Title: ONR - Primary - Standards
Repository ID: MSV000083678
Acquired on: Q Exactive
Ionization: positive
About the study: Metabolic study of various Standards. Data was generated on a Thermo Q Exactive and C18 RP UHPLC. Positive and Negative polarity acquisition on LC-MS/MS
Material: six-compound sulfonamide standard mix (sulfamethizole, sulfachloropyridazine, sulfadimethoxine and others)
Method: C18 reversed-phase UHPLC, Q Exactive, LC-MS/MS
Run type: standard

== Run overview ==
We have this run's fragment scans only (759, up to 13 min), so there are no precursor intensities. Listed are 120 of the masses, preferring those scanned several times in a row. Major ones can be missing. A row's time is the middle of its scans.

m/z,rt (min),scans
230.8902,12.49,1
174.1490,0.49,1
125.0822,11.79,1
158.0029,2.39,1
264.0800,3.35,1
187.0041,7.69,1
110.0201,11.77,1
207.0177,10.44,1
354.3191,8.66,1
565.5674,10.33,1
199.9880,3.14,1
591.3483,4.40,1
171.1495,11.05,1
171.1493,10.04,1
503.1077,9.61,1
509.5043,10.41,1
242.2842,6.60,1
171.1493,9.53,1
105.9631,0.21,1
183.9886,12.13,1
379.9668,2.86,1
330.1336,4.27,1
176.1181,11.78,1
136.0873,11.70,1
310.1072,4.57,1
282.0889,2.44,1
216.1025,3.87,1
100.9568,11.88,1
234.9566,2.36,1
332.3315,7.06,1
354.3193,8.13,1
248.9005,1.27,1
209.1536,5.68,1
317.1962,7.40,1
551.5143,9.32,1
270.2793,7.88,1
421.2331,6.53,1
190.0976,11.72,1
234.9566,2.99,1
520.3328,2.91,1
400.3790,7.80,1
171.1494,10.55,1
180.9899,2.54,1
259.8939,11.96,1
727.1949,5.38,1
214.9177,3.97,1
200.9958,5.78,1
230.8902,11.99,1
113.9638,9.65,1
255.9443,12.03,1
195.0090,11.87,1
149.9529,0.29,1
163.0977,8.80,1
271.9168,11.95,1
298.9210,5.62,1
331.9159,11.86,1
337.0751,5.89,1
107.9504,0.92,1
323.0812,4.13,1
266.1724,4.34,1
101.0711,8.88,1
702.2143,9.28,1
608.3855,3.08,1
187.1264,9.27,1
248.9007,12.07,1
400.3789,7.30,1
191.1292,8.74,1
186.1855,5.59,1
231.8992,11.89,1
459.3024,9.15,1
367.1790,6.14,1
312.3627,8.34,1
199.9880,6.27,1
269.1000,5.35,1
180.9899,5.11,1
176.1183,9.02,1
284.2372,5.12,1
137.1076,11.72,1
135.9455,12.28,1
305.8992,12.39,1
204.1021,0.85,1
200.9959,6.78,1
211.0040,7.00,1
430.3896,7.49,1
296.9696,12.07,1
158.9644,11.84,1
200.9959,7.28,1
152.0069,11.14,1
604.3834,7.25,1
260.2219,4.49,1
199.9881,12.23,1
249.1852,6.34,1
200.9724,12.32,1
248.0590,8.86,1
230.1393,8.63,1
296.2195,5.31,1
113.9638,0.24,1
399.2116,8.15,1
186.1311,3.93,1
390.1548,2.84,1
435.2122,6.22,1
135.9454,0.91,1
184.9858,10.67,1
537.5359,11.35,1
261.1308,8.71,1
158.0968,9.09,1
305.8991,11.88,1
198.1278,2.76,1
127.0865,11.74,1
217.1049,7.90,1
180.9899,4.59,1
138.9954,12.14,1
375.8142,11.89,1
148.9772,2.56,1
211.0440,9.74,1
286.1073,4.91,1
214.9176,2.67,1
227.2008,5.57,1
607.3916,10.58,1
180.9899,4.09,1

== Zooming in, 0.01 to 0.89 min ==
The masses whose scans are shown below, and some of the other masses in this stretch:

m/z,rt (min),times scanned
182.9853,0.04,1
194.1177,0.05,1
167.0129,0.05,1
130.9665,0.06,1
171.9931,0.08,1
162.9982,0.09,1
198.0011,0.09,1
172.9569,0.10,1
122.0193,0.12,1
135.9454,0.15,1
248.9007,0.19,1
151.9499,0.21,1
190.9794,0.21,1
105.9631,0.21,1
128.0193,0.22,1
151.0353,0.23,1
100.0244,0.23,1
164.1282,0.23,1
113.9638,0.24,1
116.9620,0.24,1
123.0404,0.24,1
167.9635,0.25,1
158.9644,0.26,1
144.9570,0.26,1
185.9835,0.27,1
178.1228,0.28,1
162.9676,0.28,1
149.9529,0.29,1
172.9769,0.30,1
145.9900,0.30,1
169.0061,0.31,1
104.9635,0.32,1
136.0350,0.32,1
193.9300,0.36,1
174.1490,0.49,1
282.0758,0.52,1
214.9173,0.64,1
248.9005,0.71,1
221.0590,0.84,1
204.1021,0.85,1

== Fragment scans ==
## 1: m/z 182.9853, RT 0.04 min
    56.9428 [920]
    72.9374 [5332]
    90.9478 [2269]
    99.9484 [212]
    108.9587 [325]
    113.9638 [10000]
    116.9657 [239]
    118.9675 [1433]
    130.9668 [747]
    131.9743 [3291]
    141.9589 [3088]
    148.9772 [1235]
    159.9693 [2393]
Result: Likely inorganic or metal-containing ion.

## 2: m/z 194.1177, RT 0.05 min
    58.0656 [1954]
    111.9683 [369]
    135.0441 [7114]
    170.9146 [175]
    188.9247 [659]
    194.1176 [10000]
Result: Tentatively (4-carboxyphenyl)methyl-trimethylazanium, C[N+](C)(C)Cc1ccc(C(=O)O)cc1 or a related isomer (C11H16NO2, [M]+).
Peaks:
  194.1176 C11H16NO2+ (precursor)
  135.0441 C8H7O2+ (C3H9N lost)
  58.0656 C3H8N+
Structure candidates for C11H16NO2 [M]+, most likely first:
  0.35 (4-carboxyphenyl)methyl-trimethylazanium, C[N+](C)(C)Cc1ccc(C(=O)O)cc1
  0.06 (3-carboxyphenyl)methyl-trimethylazanium, C[N+](C)(C)Cc1cccc(C(=O)O)c1
  0.59 none of these

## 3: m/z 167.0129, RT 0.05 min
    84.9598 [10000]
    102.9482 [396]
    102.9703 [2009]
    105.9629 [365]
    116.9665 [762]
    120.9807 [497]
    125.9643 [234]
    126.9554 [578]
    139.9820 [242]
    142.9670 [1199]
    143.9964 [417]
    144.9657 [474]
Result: Likely inorganic or metal-containing ion.

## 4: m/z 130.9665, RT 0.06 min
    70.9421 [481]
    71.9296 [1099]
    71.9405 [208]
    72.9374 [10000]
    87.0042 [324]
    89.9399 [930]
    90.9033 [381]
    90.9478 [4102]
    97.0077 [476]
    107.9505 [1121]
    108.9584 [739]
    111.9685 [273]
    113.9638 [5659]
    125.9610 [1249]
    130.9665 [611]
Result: Likely inorganic or metal-containing ion.

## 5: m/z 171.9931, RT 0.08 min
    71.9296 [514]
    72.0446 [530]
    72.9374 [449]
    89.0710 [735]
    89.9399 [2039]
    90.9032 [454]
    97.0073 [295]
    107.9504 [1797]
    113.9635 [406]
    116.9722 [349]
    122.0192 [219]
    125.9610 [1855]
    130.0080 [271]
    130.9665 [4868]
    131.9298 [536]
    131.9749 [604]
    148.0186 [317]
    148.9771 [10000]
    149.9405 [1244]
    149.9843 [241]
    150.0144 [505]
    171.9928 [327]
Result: Likely inorganic or metal-containing ion.

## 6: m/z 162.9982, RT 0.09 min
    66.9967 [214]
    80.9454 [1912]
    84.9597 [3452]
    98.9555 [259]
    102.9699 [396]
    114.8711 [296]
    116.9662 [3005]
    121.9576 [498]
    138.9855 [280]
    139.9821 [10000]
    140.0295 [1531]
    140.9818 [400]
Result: Likely inorganic or metal-containing ion.

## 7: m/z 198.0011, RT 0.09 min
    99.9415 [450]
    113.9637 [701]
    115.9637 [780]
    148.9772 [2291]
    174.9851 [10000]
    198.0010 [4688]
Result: Likely inorganic or metal-containing ion.

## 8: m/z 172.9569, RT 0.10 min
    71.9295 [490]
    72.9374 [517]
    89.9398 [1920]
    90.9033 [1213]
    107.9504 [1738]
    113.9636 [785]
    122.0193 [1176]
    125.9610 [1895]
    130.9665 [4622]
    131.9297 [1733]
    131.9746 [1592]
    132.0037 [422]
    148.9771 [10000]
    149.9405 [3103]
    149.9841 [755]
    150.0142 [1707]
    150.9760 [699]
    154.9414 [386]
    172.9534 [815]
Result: Likely inorganic or metal-containing ion.

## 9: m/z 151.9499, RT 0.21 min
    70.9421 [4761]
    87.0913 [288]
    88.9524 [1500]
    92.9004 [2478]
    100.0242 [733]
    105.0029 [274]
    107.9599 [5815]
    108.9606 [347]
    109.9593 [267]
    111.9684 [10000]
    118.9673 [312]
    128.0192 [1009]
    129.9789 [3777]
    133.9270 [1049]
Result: Likely inorganic or metal-containing ion.

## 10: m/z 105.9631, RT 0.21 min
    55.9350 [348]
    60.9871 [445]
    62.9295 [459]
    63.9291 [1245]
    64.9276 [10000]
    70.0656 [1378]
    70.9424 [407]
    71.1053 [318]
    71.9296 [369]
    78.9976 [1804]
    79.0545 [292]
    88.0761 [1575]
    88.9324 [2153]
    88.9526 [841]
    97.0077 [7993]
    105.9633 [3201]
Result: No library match. Formula: undetermined.

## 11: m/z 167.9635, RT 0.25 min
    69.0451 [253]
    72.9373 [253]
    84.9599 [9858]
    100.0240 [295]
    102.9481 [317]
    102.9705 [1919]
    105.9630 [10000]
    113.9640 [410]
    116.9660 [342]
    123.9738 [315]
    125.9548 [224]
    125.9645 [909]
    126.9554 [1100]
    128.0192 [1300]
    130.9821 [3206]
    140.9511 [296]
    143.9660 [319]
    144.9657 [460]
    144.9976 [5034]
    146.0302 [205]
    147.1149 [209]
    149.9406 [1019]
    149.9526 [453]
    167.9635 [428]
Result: Likely inorganic or metal-containing ion.

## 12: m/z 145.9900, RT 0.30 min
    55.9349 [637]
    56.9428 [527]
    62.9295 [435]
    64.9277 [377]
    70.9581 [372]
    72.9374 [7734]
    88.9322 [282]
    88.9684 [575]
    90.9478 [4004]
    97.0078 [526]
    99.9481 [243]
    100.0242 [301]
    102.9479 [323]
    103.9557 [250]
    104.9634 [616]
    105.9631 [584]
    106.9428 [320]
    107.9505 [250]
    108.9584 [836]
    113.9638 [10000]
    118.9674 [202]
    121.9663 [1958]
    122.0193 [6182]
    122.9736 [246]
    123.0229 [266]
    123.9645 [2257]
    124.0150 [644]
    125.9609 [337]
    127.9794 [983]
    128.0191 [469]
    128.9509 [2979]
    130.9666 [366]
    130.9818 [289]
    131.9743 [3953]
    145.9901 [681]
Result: Likely inorganic or metal-containing ion.

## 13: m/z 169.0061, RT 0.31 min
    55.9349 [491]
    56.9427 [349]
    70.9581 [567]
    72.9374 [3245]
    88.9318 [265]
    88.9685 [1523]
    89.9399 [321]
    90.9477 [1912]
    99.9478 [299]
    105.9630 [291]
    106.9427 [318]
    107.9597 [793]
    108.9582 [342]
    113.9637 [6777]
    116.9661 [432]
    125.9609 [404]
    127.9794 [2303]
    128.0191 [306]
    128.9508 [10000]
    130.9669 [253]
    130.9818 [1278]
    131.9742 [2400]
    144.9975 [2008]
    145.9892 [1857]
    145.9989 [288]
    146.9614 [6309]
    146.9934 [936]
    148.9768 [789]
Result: Likely inorganic or metal-containing ion.

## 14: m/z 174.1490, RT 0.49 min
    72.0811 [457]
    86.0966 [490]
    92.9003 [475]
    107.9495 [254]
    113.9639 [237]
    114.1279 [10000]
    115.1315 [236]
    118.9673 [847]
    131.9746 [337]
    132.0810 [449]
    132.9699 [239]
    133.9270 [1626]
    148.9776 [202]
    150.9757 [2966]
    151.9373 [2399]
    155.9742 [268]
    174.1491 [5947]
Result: Tentative composition C9H20NO2+. The call may need more than this one scan.
Peaks:
  174.1491 C9H20NO2+ (precursor)
  114.1279 C7H16N+ (C2H4O2 lost)
  86.0966 C5H12N+ (C4H8O2 lost)
  72.0811 C4H10N+
Structure candidates for C9H19NO2 [M+H]+, most likely first:
  0.20 Imagabalin, CCCC(C)CC(N)CC(=O)O
  0.80 none of these

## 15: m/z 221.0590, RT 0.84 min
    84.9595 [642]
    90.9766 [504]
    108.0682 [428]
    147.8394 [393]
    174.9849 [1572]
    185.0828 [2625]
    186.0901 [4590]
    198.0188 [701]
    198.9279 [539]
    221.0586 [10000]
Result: C10H10ClN4+; most likely C10H9ClN4 as [M+H]+. No structure assigned. This scan alone may not settle the call.
Peaks:
  221.0586 C10H10ClN4+ (precursor)
  186.0901 C10H10N4+•
  185.0828 C10H9N4+ (HCl lost)

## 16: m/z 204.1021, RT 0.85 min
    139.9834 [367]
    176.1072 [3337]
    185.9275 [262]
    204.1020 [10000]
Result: C12H14NO2+; most likely C12H13NO2 as [M+H]+. No structure assigned.
Peaks:
  204.1020 C12H14NO2+ (precursor)
  176.1072 C11H14NO+ (CO lost)

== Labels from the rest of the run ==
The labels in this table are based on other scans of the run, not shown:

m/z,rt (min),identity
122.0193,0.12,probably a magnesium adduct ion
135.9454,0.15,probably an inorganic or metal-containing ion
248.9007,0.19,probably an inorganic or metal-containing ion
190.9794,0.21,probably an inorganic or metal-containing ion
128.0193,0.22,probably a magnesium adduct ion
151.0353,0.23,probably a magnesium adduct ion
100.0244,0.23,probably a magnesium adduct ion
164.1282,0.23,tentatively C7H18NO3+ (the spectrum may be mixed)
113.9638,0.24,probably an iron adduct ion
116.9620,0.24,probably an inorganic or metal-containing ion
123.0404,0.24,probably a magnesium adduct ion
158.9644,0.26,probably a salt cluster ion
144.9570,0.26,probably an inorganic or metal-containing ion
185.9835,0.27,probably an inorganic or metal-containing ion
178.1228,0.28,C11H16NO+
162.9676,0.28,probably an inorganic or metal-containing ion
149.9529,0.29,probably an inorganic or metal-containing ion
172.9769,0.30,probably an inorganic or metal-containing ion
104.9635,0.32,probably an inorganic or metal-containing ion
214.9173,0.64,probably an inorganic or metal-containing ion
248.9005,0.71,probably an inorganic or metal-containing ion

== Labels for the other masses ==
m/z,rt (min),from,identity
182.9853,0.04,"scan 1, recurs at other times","probably an inorganic or metal-containing ion (perhaps background, or a peak's tail)"
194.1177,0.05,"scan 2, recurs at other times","tentatively (4-carboxyphenyl)methyl-trimethylazanium or an isomer, C11H16NO2 [M]+, usually a lab contaminant (perhaps background, or a peak's tail)"
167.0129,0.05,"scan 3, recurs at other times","probably an inorganic or metal-containing ion (perhaps background, or a peak's tail)"
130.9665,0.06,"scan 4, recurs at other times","probably an inorganic or metal-containing ion (perhaps background, or a peak's tail)"
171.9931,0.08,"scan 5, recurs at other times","probably an inorganic or metal-containing ion (perhaps background, or a peak's tail)"
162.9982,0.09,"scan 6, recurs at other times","probably an inorganic or metal-containing ion (perhaps background, or a peak's tail)"
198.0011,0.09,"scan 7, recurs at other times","probably an inorganic or metal-containing ion (perhaps background, or a peak's tail)"
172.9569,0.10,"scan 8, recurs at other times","probably an inorganic or metal-containing ion (perhaps background, or a peak's tail)"
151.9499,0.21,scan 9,probably an inorganic or metal-containing ion
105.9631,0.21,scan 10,unassigned
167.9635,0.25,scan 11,probably an inorganic or metal-containing ion
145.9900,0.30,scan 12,probably an inorganic or metal-containing ion
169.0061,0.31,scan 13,probably an inorganic or metal-containing ion
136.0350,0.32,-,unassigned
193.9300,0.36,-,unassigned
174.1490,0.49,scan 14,tentatively C9H20NO2+
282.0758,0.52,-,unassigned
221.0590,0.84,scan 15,probably C10H9ClN4 [M+H]+
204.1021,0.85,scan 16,probably C12H13NO2 [M+H]+